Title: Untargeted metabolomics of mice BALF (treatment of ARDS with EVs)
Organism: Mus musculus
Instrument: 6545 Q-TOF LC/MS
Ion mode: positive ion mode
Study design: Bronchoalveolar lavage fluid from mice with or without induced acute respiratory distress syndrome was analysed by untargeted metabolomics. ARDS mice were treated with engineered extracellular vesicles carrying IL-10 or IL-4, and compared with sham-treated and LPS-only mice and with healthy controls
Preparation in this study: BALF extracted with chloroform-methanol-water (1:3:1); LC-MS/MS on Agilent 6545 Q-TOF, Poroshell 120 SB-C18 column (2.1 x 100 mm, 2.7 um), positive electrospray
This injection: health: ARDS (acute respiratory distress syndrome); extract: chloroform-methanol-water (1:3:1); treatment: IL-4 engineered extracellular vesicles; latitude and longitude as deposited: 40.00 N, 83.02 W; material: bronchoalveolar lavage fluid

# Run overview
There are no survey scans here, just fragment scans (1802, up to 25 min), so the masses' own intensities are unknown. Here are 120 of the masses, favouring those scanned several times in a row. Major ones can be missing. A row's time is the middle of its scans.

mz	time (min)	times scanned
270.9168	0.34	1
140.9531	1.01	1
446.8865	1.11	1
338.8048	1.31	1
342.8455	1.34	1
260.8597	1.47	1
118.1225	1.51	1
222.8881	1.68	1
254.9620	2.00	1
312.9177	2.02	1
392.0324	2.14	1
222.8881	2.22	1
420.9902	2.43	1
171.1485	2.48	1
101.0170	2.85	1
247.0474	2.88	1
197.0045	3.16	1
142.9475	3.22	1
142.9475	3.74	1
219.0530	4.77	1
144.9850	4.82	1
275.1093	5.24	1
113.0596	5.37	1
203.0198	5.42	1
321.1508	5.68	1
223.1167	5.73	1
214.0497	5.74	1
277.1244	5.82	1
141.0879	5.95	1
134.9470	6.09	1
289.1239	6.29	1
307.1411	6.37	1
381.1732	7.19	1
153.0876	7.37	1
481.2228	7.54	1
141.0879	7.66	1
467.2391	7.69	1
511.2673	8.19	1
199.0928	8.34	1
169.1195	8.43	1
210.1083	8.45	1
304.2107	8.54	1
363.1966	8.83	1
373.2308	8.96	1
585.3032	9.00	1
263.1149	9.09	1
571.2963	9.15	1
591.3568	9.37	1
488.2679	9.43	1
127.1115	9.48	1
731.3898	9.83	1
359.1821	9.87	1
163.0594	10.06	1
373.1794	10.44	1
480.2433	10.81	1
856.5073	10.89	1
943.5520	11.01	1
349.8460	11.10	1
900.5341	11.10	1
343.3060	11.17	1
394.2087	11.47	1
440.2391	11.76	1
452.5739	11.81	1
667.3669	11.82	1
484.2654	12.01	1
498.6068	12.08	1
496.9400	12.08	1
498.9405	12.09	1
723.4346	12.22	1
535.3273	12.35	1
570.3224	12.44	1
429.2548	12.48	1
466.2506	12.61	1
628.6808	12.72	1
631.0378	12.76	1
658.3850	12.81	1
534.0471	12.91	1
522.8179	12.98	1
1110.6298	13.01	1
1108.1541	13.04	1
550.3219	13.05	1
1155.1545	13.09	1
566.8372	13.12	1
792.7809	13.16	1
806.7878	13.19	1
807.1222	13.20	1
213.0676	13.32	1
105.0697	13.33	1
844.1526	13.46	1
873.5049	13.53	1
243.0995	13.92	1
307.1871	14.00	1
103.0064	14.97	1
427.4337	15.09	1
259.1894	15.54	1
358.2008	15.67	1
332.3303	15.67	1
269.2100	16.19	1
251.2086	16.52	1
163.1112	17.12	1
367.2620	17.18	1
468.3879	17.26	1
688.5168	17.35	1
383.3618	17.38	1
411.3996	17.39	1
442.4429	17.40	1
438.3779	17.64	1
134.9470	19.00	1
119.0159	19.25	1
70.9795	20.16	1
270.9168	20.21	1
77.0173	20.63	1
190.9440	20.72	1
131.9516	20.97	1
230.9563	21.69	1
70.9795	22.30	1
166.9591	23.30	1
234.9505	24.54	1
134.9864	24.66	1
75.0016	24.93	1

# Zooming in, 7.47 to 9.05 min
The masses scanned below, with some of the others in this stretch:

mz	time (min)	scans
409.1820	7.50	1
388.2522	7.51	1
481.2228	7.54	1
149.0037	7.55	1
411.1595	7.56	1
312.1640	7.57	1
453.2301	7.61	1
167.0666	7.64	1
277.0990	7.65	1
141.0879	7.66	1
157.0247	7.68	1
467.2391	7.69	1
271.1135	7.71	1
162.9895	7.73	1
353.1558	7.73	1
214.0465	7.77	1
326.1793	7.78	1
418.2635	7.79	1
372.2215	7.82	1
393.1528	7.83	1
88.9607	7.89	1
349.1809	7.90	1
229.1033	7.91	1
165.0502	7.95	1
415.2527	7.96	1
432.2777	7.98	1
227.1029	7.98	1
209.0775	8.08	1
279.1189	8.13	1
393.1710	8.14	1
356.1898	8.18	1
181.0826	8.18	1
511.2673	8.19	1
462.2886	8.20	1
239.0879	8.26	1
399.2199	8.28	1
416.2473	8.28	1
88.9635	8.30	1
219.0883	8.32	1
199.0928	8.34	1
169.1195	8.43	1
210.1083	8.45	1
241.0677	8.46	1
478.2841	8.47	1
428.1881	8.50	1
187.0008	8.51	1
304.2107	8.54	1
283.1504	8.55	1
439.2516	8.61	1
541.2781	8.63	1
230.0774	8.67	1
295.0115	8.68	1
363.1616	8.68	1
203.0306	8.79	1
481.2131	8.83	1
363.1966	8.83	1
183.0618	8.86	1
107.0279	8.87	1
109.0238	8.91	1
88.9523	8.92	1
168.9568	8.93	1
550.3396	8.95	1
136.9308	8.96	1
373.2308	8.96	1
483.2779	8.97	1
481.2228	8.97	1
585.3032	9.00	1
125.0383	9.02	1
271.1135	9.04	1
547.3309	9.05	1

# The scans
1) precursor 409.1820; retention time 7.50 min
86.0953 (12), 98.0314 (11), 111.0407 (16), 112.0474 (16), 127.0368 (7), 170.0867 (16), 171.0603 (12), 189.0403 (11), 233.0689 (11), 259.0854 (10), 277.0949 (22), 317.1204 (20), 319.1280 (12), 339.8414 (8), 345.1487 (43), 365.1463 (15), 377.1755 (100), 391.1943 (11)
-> Not annotated.

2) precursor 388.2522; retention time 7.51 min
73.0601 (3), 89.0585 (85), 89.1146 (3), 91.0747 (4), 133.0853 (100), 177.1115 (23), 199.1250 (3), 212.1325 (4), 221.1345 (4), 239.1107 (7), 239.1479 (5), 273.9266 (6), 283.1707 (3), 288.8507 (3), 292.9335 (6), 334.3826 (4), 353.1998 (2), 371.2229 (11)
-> Likely Octaethylene glycol, OCCOCCOCCOCCOCCOCCOCCOCCO (C16H34O9, [M+NH4]+). Likely class: Organooxygen compounds. A better scan would help confirm this.
Ranked candidates for C16H34O9 [M+NH4]+: Octaethylene glycol, OCCOCCOCCOCCOCCOCCOCCOCCO (0.86); not listed (0.14)
Fragment ions: 89.0585 C4H9O2+ (piece *CCOCCO); 91.0747 C4H11O2+ (piece *CCOCCO); 133.0853 C6H13O3+ (piece *CCOCCOCCO); 177.1115 C8H17O4+ (piece *CCOCCOCCOCCO); 239.1479 C10H23O6+ (piece *OCCOCCOCCOCCOCCO)

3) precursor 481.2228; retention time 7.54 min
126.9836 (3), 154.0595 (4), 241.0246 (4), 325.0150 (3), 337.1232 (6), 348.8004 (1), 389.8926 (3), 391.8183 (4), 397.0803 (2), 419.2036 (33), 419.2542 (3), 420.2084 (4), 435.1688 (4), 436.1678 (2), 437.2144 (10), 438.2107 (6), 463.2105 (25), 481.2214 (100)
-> Tentative formulas, best first: C26H30FN4O4+, score 0.18. Mass differences fit H2O to 463.2105.

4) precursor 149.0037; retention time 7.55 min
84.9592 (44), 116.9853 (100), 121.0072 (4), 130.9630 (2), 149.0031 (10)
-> Likely inorganic or metal-containing ion.

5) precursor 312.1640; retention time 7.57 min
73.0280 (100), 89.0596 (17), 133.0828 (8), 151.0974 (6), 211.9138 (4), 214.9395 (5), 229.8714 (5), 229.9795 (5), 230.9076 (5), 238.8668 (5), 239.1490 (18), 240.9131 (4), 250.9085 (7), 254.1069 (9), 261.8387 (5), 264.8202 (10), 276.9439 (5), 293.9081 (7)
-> Tentative formulas, best first: C12H26NO8+, score 0.12.

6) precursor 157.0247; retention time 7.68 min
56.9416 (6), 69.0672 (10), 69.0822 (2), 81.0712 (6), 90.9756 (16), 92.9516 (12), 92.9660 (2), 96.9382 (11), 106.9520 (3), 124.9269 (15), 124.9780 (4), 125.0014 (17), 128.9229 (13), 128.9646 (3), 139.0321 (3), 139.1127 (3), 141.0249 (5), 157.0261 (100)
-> Likely inorganic or metal-containing ion.

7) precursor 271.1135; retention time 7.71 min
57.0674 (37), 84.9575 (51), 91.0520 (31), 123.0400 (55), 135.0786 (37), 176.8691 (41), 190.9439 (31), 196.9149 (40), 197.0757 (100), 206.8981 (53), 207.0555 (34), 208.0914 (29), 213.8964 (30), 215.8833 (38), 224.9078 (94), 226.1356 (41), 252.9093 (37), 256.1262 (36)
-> No confident match or formula.

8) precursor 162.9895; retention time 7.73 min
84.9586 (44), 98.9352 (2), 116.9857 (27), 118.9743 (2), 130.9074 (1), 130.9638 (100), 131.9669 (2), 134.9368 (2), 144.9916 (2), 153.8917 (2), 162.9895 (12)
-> Likely inorganic or metal-containing ion.

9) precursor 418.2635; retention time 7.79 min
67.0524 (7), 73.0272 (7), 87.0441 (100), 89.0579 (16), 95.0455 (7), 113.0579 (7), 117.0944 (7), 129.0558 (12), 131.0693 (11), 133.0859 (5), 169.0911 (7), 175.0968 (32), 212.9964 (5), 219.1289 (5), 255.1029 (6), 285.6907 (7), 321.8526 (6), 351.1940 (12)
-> Not annotated.

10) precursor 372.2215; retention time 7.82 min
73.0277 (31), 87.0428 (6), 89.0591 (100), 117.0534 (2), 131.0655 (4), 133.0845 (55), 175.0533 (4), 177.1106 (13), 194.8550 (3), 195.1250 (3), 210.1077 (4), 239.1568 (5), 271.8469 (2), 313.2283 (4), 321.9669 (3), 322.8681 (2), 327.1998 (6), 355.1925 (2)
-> C15H34NO9+; most likely C15H30O9 as [M+NH4]+. No structure assigned. Likely class: Carboxylic acids and derivatives.
Ranked candidates for C15H30O9 [M+NH4]+: O=COCCOCCOCCOCCOCCOCCOCCO (in silico) (0.22); O=C(O)CCOCCOCCOCCOCCOCCOCCO (0.05); not listed (0.73)
Fragment ions: 73.0277 C3H5O2+; 87.0428 C4H7O2+; 89.0591 C4H9O2+; 133.0845 C6H13O3+; 177.1106 C8H17O4+ loss of C7H17NO5; 327.1998 C14H31O8+ loss of CH3NO

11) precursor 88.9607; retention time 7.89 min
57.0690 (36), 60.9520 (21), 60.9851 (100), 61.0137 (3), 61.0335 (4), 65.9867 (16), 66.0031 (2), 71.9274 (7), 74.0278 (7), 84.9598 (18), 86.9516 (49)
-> Likely inorganic or metal-containing ion.

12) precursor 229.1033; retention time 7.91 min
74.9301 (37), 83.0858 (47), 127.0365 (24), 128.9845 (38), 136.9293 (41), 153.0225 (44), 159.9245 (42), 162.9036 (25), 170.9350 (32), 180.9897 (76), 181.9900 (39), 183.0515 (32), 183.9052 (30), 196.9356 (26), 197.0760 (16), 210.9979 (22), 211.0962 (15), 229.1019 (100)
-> Mass differences fit CH4O to 197.0760.

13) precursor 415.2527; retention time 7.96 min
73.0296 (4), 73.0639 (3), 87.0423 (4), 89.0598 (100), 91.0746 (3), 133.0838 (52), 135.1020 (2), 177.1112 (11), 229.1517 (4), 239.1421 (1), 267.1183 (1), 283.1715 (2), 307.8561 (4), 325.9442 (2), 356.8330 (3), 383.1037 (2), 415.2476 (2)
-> Tentatively Nonaethylene glycol, OCCOCCOCCOCCOCCOCCOCCOCCOCCO (C18H38O10, [M+H]+). This ion alone may not settle the call.
Fragment ions: 89.0598 C4H9O2+; 177.1112 C8H17O4+; 415.2476 C18H39O10+ precursor

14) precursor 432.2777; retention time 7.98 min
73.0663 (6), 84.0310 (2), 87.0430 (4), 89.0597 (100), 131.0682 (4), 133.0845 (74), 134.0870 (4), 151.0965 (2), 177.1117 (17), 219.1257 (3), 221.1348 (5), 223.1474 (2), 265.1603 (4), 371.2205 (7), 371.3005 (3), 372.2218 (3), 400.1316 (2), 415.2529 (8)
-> Elutes with scan 13, and the two masses fit one molecule, C18H38O10, as [M+H]+ there and [M+NH4]+ here. Likely Nonaethylene glycol, OCCOCCOCCOCCOCCOCCOCCOCCOCCO (C18H38O10, [M+NH4]+). Likely class: Organooxygen compounds.
Ranked candidates for C18H38O10 [M+NH4]+: Nonaethylene glycol, OCCOCCOCCOCCOCCOCCOCCOCCOCCO (0.87); not listed (0.13)
Fragment ions: 87.0430 C4H7O2+; 89.0597 C4H9O2+ (piece *CCOCCO); 133.0845 C6H13O3+ (piece *CCOCCOCCO); 177.1117 C8H17O4+ (piece *CCOCCOCCOCCO); 415.2529 C18H39O10+ loss of NH3

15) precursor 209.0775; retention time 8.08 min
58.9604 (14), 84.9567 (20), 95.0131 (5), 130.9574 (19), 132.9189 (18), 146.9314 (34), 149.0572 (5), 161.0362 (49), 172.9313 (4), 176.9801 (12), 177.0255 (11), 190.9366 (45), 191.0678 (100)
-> Tentative composition C9H14NaO4+. Much of the strong signal is not assigned to this ion.

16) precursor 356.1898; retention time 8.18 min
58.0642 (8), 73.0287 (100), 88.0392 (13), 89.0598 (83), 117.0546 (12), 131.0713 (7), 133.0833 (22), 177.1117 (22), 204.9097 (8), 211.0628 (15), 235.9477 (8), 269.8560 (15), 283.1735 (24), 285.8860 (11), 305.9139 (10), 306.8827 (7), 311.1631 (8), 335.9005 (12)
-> C14H30NO9+; most likely C14H26O9 as [M+NH4]+. No structure assigned. Likely class: Carboxylic acids and derivatives.
Ranked candidates for C14H26O9 [M+NH4]+: O=C(O)CCOCCOCCOCCOCCOCCC(=O)O (0.48); not listed (0.52)
Fragment ions: 73.0287 C3H5O2+; 89.0598 C4H9O2+; 117.0546 C5H9O3+; 177.1117 C8H17O4+ loss of C6H13NO5; 283.1735 C12H27O7+ loss of C2H3NO2

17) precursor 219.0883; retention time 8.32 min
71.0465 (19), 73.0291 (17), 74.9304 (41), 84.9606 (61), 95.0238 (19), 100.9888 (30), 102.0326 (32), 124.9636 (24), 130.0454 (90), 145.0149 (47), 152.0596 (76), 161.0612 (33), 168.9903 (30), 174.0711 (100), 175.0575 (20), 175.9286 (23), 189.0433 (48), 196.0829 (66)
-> Unassigned.

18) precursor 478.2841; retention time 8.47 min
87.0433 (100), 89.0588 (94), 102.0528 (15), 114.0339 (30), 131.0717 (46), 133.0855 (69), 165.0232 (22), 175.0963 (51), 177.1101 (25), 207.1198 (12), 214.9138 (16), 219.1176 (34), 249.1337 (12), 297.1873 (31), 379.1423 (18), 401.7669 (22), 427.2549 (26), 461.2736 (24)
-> Unassigned.

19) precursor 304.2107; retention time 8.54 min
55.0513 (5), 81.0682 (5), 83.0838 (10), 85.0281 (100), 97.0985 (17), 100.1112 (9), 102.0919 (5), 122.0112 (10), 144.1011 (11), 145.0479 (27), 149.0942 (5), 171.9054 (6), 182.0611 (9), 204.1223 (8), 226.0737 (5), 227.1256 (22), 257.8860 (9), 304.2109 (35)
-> CAR 8:0;O, C15H29NO5, [M+H]+; acylcarnitine by its class-specific fragments. The places of the oxygens and of any double bond are not determined.
Fragment ions: 85.0281 C4H5O2+; 100.1112 C6H14N+; 144.1011 C7H14NO2+ loss of C8H16O3; 145.0479 C6H9O4+ loss of C9H21NO; 204.1223 C9H18NO4+ loss of C6H12O; 227.1256 C12H19O4+; 304.2109 C15H30NO5+ precursor

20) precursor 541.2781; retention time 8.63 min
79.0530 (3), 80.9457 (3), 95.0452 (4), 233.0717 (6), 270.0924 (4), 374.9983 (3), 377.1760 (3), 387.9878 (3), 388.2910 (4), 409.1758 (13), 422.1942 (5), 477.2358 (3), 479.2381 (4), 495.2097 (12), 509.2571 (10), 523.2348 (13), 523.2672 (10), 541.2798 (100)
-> Mass differences fit H2O to 523.2672.

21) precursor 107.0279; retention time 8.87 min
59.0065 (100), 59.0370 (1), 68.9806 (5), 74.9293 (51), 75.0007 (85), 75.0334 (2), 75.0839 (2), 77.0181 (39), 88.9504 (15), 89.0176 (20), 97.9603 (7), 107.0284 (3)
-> Mass differences fit H2O to 89.0176, CH2O to 77.0181, CH4O to 75.0007.

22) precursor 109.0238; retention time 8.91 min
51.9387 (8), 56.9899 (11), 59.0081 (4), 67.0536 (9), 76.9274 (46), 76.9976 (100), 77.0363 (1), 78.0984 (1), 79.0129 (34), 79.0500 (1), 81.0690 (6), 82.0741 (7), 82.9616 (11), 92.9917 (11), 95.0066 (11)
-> Mass differences fit CH2O to 79.0129, CH4O to 76.9976.

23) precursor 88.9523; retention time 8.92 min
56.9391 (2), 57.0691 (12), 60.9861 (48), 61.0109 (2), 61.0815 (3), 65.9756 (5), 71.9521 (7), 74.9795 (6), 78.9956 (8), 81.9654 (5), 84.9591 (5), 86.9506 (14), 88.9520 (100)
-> Likely inorganic or metal-containing ion.

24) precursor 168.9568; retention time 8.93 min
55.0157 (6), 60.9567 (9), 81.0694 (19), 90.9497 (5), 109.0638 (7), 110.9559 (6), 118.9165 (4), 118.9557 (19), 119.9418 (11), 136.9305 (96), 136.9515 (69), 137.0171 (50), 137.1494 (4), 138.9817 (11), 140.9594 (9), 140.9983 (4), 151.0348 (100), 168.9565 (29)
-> Likely inorganic or metal-containing ion. A better scan would help confirm this.

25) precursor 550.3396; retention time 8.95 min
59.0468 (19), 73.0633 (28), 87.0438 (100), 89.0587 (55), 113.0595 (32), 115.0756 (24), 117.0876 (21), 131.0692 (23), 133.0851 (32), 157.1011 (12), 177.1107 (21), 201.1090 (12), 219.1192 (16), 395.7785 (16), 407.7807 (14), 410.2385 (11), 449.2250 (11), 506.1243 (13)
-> Unknown.

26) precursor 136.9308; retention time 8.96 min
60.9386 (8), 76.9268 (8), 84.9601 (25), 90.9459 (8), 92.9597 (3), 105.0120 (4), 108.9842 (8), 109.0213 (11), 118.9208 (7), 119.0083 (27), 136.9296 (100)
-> Likely inorganic or metal-containing ion.

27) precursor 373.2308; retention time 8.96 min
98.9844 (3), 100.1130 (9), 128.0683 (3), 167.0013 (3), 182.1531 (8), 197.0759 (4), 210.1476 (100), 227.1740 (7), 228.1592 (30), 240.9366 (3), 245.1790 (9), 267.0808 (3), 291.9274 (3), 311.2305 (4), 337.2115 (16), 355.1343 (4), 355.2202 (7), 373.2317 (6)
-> Tentatively O=C(O)CCCCC(=O)NCCCCCCNC(=O)CCCCC(=O)O (C18H32N2O6, [M+H]+).
Ranked candidates for C18H32N2O6 [M+H]+: O=C(O)CCCCC(=O)NCCCCCCNC(=O)CCCCC(=O)O (0.66); CC1(C)OC(=O)N(CCCCCCN2C(=O)OC(C)(C)C2(C)O)C1(C)O (0.04); not listed (0.30)
Fragment ions: 182.1531 C11H20NO+ loss of C7H13NO5; 210.1476 C12H20NO2+ loss of C6H13NO4; 227.1740 C12H23N2O2+ loss of C6H10O4; 228.1592 C12H22NO3+ loss of C6H11NO3; 311.2305 C17H31N2O3+ loss of CH2O3; 337.2115 C18H29N2O4+ loss of 2 H2O; 355.2202 C18H31N2O5+ loss of H2O; 373.2317 C18H33N2O6+ precursor

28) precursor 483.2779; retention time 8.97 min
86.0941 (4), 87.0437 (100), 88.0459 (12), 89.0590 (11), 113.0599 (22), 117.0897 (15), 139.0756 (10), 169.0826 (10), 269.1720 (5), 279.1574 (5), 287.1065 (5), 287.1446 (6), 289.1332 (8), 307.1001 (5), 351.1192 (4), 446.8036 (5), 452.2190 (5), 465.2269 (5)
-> C22H43O11+; most likely C22H42O11 as [M+H]+. No structure assigned. A better scan would help confirm this.
Fragment ions: 87.0437 C4H7O2+; 89.0590 C4H9O2+; 113.0599 C6H9O2+; 117.0897 C6H13O2+; 139.0756 C8H11O2+

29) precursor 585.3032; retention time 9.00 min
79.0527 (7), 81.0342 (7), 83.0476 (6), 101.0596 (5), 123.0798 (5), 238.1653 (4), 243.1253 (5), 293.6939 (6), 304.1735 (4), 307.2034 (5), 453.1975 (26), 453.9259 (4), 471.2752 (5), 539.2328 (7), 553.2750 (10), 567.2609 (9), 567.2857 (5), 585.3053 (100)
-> Mass differences fit CH4O to 553.2750.

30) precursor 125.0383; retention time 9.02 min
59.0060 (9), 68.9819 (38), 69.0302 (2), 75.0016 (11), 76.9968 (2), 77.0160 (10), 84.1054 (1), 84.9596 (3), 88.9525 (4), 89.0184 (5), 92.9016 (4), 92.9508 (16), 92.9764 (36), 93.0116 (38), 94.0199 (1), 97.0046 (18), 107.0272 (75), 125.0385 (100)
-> Likely aluminium adduct ion: AlC2H10O4+.

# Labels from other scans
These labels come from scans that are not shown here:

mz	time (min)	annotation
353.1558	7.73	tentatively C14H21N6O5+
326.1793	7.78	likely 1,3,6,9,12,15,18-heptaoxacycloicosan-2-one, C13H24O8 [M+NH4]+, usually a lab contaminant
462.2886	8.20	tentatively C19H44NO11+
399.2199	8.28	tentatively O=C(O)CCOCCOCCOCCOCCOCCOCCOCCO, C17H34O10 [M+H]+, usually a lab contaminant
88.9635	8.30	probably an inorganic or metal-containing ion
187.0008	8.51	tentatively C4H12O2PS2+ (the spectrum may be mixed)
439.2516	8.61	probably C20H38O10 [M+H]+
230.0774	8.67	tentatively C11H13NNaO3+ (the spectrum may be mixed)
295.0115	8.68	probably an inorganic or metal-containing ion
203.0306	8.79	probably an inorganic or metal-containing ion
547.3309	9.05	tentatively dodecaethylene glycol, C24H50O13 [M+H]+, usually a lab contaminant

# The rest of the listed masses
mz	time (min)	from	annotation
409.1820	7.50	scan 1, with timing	probably [M+K]+ of the molecule that gives 388.2522 (likely Octaethylene glycol), usually a lab contaminant
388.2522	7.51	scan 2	likely Octaethylene glycol, C16H34O9 [M+NH4]+, usually a lab contaminant
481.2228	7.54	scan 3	no label
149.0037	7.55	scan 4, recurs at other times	probably an inorganic or metal-containing ion (perhaps background, or a peak's tail)
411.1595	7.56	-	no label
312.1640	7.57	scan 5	no label
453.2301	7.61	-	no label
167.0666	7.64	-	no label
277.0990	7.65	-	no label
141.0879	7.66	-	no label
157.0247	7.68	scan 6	probably an inorganic or metal-containing ion
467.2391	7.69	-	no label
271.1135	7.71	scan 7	no label
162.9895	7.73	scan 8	probably an inorganic or metal-containing ion
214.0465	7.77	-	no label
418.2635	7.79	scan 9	no label
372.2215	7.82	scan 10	probably C15H30O9 [M+NH4]+
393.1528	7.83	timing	probably [M+K]+ of the molecule that gives 372.2215 (C15H30O9)
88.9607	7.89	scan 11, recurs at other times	probably an inorganic or metal-containing ion (perhaps background, or a peak's tail)
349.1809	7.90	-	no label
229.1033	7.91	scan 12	no label
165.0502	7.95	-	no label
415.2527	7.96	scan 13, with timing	probably [M+H]+ of the molecule that gives 432.2777 (likely Nonaethylene glycol), usually a lab contaminant
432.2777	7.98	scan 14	likely Nonaethylene glycol, C18H38O10 [M+NH4]+, usually a lab contaminant
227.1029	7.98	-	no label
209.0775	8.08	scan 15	tentatively C9H14NaO4+ (the spectrum may be mixed)
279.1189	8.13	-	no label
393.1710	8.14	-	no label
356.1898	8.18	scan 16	probably C14H26O9 [M+NH4]+
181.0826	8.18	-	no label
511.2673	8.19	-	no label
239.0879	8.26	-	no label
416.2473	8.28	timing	probably [M+NH4]+ of the molecule that gives 399.2199 (tentatively O=C(O)CCOCCOCCOCCOCCOCCOCCOCCO), usually a lab contaminant
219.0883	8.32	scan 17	no label
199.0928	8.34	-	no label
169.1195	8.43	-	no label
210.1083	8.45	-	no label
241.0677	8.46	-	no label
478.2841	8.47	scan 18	no label
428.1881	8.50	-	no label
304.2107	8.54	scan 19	CAR 8:0;O, C15H29NO5 [M+H]+
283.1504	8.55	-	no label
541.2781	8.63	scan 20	no label
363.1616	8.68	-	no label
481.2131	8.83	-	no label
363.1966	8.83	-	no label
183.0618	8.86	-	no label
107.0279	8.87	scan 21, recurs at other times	no label (perhaps background, or a peak's tail)
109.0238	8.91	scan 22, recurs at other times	no label (perhaps background, or a peak's tail)
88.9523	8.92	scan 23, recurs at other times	probably an inorganic or metal-containing ion (perhaps background, or a peak's tail)
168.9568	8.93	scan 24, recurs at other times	probably an inorganic or metal-containing ion (perhaps background, or a peak's tail)
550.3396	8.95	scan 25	no label
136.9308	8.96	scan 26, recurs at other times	probably an inorganic or metal-containing ion (perhaps background, or a peak's tail)
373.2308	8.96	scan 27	tentatively O=C(O)CCCCC(=O)NCCCCCCNC(=O)CCCCC(=O)O, C18H32N2O6 [M+H]+, usually a lab contaminant
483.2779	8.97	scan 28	probably C22H42O11 [M+H]+
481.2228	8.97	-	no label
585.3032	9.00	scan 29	no label
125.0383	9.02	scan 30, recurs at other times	probably an aluminium adduct ion (perhaps background, or a peak's tail)
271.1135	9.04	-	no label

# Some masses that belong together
- At 7.51 min, 2 masses probably come from one molecule, likely Octaethylene glycol (C16H34O9), usually a lab contaminant: 388.2522 [M+NH4]+ and 409.1820 [M+K]+.
- At 7.82 min, 2 masses probably come from one molecule, C15H30O9: 372.2215 [M+NH4]+ and 393.1528 [M+K]+.
- At 7.98 min, 2 masses probably come from one molecule, likely Nonaethylene glycol (C18H38O10), usually a lab contaminant: 432.2777 [M+NH4]+ and 415.2527 [M+H]+.
- At 8.28 min, 2 masses probably come from one molecule, tentatively O=C(O)CCOCCOCCOCCOCCOCCOCCOCCO (C17H34O10), usually a lab contaminant: 399.2199 [M+H]+ and 416.2473 [M+NH4]+.